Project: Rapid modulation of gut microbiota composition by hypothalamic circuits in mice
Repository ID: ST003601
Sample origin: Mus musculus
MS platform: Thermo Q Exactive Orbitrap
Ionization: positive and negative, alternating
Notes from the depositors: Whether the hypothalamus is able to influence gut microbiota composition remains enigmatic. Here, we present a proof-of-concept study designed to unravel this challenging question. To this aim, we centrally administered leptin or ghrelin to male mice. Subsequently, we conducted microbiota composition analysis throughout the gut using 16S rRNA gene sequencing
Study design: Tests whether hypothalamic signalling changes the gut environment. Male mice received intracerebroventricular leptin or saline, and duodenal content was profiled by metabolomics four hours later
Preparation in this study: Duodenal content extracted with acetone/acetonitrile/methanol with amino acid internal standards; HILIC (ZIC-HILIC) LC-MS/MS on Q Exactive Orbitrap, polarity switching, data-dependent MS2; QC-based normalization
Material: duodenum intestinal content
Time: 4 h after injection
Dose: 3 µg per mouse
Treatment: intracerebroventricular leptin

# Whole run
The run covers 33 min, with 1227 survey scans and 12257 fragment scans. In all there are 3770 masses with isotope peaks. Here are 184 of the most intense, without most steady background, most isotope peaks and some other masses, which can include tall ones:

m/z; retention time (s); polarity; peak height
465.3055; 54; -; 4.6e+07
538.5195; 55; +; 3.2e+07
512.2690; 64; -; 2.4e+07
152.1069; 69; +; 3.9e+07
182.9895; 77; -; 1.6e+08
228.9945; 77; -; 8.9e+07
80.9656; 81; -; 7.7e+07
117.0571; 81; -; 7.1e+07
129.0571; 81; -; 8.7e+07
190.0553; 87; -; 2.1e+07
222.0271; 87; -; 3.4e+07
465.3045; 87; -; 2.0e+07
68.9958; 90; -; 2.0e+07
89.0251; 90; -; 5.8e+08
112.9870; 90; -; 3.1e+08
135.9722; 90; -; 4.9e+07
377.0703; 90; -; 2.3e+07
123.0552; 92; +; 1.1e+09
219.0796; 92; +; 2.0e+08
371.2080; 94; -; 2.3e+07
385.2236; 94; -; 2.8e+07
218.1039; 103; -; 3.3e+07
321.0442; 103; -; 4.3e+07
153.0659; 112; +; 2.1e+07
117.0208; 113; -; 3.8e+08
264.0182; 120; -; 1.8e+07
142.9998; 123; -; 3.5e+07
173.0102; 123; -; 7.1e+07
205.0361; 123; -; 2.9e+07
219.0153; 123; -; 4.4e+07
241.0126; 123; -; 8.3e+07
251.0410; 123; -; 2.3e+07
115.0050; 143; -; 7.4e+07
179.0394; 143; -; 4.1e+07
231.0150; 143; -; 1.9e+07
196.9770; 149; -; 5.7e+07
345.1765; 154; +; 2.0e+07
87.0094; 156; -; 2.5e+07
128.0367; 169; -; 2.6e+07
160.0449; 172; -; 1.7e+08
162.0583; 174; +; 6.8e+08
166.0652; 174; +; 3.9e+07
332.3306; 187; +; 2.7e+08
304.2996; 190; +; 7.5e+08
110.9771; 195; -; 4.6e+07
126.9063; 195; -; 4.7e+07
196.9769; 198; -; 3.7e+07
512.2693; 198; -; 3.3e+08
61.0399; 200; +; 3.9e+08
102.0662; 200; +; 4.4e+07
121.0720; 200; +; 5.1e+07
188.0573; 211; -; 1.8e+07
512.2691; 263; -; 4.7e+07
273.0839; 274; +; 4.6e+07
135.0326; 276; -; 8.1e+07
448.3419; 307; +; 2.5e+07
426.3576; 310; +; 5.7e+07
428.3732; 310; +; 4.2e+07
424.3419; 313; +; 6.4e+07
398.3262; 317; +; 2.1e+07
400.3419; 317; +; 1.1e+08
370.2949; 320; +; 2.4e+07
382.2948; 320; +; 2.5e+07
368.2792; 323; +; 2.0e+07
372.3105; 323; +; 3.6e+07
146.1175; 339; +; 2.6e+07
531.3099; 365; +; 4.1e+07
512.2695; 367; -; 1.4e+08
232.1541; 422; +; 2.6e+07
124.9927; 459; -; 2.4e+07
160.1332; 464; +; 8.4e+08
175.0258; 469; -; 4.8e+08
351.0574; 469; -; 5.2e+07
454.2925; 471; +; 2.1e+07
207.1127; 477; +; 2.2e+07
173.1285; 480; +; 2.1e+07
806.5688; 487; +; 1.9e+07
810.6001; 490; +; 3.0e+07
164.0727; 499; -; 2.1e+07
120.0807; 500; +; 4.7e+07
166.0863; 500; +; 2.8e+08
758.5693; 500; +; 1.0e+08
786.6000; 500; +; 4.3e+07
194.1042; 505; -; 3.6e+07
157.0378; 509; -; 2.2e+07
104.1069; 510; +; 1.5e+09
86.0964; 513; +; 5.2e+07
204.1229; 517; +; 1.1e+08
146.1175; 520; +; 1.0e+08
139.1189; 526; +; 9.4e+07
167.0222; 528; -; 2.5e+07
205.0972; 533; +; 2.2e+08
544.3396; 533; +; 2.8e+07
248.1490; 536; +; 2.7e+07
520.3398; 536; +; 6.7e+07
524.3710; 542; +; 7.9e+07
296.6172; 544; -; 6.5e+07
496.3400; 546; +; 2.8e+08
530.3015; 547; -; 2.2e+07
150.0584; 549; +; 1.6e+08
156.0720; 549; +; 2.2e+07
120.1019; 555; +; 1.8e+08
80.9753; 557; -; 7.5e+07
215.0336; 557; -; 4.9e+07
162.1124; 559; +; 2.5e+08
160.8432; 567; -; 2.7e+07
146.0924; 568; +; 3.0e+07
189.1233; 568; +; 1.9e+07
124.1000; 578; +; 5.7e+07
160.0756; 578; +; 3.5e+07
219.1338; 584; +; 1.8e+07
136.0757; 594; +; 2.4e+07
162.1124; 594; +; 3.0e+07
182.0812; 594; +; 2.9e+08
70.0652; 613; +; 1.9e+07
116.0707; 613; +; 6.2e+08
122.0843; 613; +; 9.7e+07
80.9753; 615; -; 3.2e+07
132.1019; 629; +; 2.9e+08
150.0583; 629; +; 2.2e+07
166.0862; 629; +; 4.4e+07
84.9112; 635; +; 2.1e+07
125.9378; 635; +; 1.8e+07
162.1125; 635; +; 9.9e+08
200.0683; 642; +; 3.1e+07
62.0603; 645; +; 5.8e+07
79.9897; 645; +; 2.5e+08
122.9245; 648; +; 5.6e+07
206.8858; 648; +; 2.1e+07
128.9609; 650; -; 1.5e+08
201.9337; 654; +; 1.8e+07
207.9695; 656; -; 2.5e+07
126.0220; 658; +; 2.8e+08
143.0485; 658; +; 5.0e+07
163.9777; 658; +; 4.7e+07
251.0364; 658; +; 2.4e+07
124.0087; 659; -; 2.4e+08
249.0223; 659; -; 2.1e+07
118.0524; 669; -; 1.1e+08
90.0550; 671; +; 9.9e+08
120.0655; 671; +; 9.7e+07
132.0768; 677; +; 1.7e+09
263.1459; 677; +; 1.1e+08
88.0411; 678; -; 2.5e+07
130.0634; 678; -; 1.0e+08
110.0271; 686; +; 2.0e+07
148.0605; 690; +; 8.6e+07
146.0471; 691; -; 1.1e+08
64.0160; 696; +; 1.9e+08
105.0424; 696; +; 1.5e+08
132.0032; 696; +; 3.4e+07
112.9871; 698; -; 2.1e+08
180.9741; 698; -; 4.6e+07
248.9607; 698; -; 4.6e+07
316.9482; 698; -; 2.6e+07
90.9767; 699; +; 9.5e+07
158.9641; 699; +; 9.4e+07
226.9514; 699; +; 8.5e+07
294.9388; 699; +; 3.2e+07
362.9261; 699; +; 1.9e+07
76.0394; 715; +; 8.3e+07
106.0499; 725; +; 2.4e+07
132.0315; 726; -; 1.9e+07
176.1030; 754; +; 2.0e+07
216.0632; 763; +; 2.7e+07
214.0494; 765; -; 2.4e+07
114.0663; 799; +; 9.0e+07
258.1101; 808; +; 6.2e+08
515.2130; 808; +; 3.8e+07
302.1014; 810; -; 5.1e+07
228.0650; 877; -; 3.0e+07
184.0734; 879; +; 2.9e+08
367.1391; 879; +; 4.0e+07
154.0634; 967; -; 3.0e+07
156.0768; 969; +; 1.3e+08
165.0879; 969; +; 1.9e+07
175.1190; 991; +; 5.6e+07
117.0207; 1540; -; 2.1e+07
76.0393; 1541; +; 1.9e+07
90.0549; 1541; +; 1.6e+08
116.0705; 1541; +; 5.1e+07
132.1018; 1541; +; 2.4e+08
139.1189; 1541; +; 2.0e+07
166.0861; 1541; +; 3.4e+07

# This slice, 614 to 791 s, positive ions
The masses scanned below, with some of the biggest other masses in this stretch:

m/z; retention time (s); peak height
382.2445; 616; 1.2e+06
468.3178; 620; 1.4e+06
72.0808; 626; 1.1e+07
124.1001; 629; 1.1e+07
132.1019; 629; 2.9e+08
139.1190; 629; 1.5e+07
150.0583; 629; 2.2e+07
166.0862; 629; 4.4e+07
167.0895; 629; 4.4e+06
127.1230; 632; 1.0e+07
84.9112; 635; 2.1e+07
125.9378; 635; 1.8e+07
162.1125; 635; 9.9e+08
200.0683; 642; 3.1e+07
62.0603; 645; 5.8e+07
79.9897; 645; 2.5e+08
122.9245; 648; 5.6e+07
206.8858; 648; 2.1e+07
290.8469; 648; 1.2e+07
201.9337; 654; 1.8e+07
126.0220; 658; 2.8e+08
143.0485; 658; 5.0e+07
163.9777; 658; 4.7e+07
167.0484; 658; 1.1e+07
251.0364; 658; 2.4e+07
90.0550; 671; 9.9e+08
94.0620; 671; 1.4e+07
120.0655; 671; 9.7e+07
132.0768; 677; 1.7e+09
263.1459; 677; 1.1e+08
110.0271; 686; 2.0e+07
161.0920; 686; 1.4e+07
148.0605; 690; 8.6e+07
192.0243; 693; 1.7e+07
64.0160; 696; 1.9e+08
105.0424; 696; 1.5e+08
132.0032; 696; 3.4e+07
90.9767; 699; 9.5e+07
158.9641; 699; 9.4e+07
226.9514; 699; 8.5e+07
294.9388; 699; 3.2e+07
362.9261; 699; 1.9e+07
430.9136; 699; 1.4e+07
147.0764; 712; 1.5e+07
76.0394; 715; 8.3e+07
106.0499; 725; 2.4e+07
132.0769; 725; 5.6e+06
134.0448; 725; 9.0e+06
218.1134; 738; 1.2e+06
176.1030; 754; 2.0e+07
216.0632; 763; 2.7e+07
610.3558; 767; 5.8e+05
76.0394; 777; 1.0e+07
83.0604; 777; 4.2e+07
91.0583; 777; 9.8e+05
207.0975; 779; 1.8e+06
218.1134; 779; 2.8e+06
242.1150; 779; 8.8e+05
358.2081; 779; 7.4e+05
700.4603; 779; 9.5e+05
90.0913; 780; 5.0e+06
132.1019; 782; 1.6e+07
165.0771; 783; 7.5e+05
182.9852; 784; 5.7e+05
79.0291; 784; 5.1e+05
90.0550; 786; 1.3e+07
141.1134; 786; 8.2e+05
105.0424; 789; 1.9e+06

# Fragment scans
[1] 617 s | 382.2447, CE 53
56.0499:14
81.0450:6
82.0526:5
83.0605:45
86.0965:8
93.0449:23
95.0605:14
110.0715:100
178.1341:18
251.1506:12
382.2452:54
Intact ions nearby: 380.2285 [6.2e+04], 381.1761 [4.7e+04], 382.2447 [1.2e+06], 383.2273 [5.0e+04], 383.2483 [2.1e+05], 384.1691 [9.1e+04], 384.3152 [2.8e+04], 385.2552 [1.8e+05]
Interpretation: Ion C18H32N5O4+, likely [M+H]+ of C18H31N5O4; structure open. Confidence 0.95. Class: Polypeptides.
Structure candidates for C18H31N5O4 [M+H]+, most likely first:
CC(C)CC(N)C(=O)NC(Cc1cnc[nH]1)C(=O)NC(CC(C)C)C(=O)O: 0.15
CCC(C)C(NC(=O)C(Cc1cnc[nH]1)NC(=O)C(N)CC(C)C)C(=O)O: 0.09
CCC(C)C(N)C(=O)NC(Cc1cnc[nH]1)C(=O)NC(CC(C)C)C(=O)O: 0.05
CCC(C)C(N)C(=O)NC(Cc1cnc[nH]1)C(=O)NC(C(=O)O)C(C)CC: 0.04
none of these: 0.67

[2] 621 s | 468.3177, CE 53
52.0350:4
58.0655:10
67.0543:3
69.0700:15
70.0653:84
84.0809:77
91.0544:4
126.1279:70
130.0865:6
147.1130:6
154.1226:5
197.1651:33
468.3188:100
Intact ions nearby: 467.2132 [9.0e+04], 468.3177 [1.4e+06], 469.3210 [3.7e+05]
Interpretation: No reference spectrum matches. Candidate ion formulas, none certain: C23H42N5O5+, score 0.72. The first would be C23H41N5O5 as [M+H]+. Small ions: 126.1279 C8H16N+, 84.0809 C5H10N+, 70.0653 C4H8N+, 69.0700 C5H9+, 58.0655 C3H8N+.

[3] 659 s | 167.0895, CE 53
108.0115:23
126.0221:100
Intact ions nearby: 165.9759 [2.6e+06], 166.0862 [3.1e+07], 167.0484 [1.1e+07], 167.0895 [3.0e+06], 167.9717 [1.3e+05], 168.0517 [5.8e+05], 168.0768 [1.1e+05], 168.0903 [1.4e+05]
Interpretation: Ion formula probably C9H12NO2+. The selected precursor is its M+1 isotope peak. The spectrum may be mixed.

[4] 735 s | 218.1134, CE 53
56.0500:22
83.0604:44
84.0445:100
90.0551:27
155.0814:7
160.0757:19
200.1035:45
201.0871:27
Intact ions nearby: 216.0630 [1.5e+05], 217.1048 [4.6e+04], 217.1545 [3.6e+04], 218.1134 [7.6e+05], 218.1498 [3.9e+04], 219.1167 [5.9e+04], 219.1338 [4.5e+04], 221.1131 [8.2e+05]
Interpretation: Assigned product ions: 200.1035 C8H14N3O3+, 84.0445 C4H6NO+. Tentatively H-Gln-Ala-OH, CC(NC(=O)C(N)CCC(N)=O)C(=O)O or a related isomer (C8H15N3O4, [M+H]+). Confidence 0.50. Class: Carboxylic acids and derivatives.

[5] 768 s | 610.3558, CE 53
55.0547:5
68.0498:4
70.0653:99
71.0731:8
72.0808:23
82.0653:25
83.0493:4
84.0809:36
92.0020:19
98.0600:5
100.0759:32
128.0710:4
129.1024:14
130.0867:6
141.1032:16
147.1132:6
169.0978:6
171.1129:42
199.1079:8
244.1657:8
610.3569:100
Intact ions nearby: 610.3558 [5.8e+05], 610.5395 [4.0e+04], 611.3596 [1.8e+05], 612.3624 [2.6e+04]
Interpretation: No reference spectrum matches. Candidate ion formulas, none certain: C28H48N7O8+, score 0.08. Small ions: 171.1129 C8H15N2O2+, 100.0759 C5H10NO+, 84.0809 C5H10N+, 82.0653 C5H8N+, 70.0653 C4H8N+.

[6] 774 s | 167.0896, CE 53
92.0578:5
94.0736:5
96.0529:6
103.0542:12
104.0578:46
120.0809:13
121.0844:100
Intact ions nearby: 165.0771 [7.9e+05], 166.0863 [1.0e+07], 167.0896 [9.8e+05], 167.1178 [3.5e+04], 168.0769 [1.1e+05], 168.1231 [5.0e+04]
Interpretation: Ion formula C9H12NO2+; adduct and structure open. The selected precursor is its M+1 isotope peak.

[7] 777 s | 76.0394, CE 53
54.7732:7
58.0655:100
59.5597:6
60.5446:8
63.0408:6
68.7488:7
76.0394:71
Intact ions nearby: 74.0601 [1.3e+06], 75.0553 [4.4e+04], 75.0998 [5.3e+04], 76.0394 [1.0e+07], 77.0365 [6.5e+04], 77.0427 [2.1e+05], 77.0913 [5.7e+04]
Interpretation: Ion formula C2H6NO2+; adduct and structure open. A better scan would help confirm this. Much of the strong signal is not assigned to this ion.

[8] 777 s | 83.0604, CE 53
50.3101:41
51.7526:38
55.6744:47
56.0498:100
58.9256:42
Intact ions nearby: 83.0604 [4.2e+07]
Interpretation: Ion formula C4H7N2+; adduct and structure open. A better scan would help confirm this. Much of the strong signal is not assigned to this ion.

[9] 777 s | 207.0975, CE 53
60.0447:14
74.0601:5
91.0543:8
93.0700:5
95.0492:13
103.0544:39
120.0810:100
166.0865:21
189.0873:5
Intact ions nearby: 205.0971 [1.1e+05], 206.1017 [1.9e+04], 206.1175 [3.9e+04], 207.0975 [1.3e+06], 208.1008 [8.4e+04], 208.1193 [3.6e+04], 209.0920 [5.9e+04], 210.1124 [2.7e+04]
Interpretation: Ion formula probably C7H15N2O5+. Much of the strong signal is not assigned to this ion.

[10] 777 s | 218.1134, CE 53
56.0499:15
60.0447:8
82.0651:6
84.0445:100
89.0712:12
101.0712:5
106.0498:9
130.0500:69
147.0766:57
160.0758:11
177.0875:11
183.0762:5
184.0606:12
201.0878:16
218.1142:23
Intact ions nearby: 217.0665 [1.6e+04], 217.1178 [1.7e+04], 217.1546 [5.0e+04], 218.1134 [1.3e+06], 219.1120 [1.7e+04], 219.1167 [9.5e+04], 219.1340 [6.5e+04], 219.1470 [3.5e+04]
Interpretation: Assigned product ions: 147.0766 C5H11N2O3+, 130.0500 C5H8NO3+, 84.0445 C4H6NO+. Tentatively Alanyl-l-glutamine, CC(N)C(=O)NC(CCC(N)=O)C(=O)O or a related isomer (C8H15N3O4, [M+H]+). Confidence 0.65. Class: Carboxylic acids and derivatives.

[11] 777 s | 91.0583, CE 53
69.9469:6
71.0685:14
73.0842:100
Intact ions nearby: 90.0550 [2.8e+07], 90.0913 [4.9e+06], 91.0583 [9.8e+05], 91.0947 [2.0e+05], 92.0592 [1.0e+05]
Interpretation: Ion formula C3H8NO2+; adduct and structure open. The selected precursor is its M+1 isotope peak.

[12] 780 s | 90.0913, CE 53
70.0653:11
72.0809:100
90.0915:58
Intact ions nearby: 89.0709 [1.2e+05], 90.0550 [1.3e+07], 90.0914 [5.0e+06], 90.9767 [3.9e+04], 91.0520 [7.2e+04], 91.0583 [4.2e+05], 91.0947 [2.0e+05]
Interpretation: [M+H]+ of C4H11NO, probably Dimethylethanolamine, CN(C)CCO. Confidence 0.77. Class: Organonitrogen compounds. The spectrum may be mixed.
Structure candidates for C4H11NO [M+H]+, most likely first:
Dimethylethanolamine, CN(C)CCO: 0.77
none of these: 0.23

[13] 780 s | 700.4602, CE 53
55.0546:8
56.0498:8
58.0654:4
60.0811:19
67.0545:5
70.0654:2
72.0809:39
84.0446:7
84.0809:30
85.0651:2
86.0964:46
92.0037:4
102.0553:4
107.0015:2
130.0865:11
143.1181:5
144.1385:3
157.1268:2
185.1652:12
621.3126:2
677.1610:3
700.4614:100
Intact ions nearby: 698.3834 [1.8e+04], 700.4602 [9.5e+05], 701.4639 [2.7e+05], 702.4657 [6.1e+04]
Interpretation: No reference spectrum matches. Formula: undetermined. Small ions: 130.0865 C6H12NO2+, 86.0964 C5H12N+, 84.0809 C5H10N+, 72.0809 C4H10N+, 60.0811 C3H10N+.

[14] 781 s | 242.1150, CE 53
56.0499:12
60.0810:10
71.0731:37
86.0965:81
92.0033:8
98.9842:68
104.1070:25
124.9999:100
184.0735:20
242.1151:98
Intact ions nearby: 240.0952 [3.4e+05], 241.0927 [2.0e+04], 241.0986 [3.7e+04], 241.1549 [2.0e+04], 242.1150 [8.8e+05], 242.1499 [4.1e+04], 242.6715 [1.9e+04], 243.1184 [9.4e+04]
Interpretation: Ion C8H21NO5P+, likely [M]+ of C8H21NO5P; structure open. Confidence 0.72.

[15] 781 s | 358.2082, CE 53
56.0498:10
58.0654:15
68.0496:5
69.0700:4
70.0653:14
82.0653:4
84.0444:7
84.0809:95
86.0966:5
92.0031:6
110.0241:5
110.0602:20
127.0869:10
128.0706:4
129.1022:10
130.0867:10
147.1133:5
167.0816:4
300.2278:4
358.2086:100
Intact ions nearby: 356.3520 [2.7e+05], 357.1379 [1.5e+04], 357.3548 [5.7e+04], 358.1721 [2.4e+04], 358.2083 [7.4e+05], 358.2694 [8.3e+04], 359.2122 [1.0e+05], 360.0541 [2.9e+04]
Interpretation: Ion formula probably C15H28N5O5+. This spectrum alone may not be enough to confirm it. Confidence 0.75.

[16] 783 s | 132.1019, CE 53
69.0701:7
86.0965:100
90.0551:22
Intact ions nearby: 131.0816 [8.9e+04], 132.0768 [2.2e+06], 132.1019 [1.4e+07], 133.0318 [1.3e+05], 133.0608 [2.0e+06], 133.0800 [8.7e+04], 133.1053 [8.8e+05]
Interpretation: Fragments: 90.0551 C3H8NO2+, 86.0965 C5H12N+. Tentatively Leucine, CC(C)CC(N)C(=O)O or a related isomer (C6H13NO2, [M+H]+). Confidence 0.55.

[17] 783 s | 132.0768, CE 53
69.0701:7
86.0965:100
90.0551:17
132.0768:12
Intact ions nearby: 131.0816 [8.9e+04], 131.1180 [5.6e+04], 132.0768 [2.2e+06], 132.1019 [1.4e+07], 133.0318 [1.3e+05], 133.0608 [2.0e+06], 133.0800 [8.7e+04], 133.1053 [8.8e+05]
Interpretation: Ion formula C4H10N3O2+; adduct and structure open. Much of the strong signal is not assigned to this ion. The spectrum may be mixed.

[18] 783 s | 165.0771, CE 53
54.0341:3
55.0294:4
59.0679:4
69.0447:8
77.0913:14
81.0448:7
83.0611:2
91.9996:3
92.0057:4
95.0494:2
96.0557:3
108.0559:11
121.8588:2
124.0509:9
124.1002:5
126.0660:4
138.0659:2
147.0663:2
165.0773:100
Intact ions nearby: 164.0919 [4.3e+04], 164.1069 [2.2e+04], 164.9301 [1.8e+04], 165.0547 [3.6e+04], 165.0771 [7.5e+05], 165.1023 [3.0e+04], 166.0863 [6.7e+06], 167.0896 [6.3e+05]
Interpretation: Assigned ions: 124.0509 C5H6N3O+, 108.0559 C5H6N3+. Ion formula C7H9N4O+; adduct and structure open. Confidence 1.00. Class: Imidazopyrimidines.

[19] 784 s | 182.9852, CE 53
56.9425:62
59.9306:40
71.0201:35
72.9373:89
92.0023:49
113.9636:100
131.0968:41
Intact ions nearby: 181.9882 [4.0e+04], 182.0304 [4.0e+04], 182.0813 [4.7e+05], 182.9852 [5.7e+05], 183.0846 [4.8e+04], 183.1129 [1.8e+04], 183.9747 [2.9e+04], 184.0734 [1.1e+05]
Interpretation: Likely inorganic or metal-containing ion. Confidence 0.80.

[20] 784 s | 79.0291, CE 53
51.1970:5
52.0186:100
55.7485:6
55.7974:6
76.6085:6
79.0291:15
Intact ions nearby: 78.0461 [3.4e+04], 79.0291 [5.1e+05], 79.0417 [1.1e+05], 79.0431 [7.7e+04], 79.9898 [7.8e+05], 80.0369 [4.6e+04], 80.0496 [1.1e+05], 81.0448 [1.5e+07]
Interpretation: Ion C4H3N2+, likely [M+H]+ of C4H2N2; structure open. A better scan would help confirm this. Confidence 0.82.

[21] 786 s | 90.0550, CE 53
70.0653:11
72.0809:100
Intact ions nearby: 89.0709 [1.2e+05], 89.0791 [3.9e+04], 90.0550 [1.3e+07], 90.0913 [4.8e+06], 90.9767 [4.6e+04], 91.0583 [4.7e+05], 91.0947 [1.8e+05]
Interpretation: Ion formula C3H8NO2+; adduct and structure open. May be an in-source fragment. Much of the strong signal is not assigned to this ion.

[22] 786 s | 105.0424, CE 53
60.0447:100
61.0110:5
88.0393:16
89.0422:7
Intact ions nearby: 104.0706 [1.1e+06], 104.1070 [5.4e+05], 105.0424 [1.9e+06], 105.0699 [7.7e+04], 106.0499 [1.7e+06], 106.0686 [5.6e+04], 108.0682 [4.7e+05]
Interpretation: Ion formula probably C4H6N2Na+. Another ion of the same compound would help confirm this. Much of the strong signal is not assigned to this ion.

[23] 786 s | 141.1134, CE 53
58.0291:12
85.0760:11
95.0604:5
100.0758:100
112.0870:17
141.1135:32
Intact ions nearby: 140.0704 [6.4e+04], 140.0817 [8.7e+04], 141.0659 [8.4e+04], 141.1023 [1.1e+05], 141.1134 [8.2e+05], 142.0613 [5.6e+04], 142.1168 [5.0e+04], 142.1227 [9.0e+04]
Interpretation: Assigned product ions: 112.0870 C5H10N3+, 95.0604 C5H7N2+, 85.0760 C4H9N2+. Ion formula C6H13N4+; adduct and structure open.

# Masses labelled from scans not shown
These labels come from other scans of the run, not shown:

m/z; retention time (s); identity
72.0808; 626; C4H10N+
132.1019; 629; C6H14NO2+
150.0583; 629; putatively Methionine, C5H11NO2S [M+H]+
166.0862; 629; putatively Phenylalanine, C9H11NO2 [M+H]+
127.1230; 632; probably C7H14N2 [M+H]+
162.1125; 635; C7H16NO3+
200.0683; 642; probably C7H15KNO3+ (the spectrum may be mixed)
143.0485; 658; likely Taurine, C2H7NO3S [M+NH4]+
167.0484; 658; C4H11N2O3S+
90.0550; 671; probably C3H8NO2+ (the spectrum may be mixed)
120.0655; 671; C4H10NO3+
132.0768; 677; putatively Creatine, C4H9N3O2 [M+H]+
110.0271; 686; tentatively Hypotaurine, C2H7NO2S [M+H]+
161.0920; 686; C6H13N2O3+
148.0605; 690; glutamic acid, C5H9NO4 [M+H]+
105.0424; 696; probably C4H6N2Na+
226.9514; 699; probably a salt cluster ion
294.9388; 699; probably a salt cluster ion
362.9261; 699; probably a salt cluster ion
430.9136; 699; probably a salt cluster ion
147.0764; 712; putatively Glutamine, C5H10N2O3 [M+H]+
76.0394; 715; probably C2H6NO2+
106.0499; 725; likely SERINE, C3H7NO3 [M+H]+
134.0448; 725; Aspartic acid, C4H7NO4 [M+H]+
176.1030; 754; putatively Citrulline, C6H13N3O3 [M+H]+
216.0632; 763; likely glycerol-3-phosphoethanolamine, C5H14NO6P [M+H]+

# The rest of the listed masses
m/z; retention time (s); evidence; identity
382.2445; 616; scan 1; probably C18H31N5O4 [M+H]+
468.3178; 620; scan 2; no label
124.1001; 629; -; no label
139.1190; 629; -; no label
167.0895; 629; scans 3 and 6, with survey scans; probably an isotope peak of 166.0862
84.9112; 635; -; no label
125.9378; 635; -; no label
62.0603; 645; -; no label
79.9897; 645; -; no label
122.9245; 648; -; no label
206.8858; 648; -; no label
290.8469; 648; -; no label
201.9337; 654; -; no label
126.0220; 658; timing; probably [M+H]+ of the molecule that gives 143.0485 (likely Taurine)
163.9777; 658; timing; probably [M+K]+ of the molecule that gives 143.0485 (likely Taurine)
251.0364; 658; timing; probably [2M+H]+ of the molecule that gives 143.0485 (likely Taurine)
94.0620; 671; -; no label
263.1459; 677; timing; probably [2M+H]+ of the molecule that gives 132.0768 (putatively Creatine)
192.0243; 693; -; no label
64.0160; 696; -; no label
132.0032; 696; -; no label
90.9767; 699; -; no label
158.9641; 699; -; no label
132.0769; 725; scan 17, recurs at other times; probably C4H10N3O2+ (the spectrum may be mixed) (perhaps background, or a peak's tail)
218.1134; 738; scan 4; tentatively H-Gln-Ala-OH or an isomer, C8H15N3O4 [M+H]+
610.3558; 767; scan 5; no label
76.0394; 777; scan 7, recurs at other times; probably C2H6NO2+ (the spectrum may be mixed) (perhaps background, or a peak's tail)
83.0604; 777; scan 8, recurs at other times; probably C4H7N2+ (the spectrum may be mixed) (perhaps background, or a peak's tail)
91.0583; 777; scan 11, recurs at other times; perhaps an isotope peak of C3H8NO2+ (perhaps background, or a peak's tail)
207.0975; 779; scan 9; tentatively C7H15N2O5+ (the spectrum may be mixed)
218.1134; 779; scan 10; tentatively Alanyl-l-glutamine or an isomer, C8H15N3O4 [M+H]+
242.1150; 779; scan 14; probably C8H21NO5P [M]+
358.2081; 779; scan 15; tentatively C15H28N5O5+
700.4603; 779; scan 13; no label
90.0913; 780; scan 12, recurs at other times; likely Dimethylethanolamine, C4H11NO [M+H]+ (the spectrum may be mixed) (perhaps background, or a peak's tail)
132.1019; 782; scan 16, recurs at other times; tentatively Leucine or an isomer, C6H13NO2 [M+H]+ (perhaps background, or a peak's tail)
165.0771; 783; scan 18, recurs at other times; C7H9N4O+ (perhaps background, or a peak's tail)
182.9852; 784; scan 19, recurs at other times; probably an inorganic or metal-containing ion (perhaps background, or a peak's tail)
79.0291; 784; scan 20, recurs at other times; probably C4H2N2 [M+H]+ (perhaps background, or a peak's tail)
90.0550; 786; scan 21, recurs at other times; probably C3H8NO2+ (the spectrum may be mixed) (perhaps background, or a peak's tail)
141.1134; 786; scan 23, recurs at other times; probably C6H13N4+ (perhaps background, or a peak's tail)
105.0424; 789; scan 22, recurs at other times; tentatively C4H6N2Na+ (the spectrum may be mixed) (perhaps background, or a peak's tail)

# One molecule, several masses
- At 658 s, 4 masses probably come from one molecule, likely Taurine (C2H7NO3S): 143.0485 [M+NH4]+, 126.0220 [M+H]+, 163.9777 [M+K]+ and 251.0364 [2M+H]+.
- At 677 s, 2 masses probably come from one molecule, putatively Creatine (C4H9N3O2): 132.0768 [M+H]+ and 263.1459 [2M+H]+.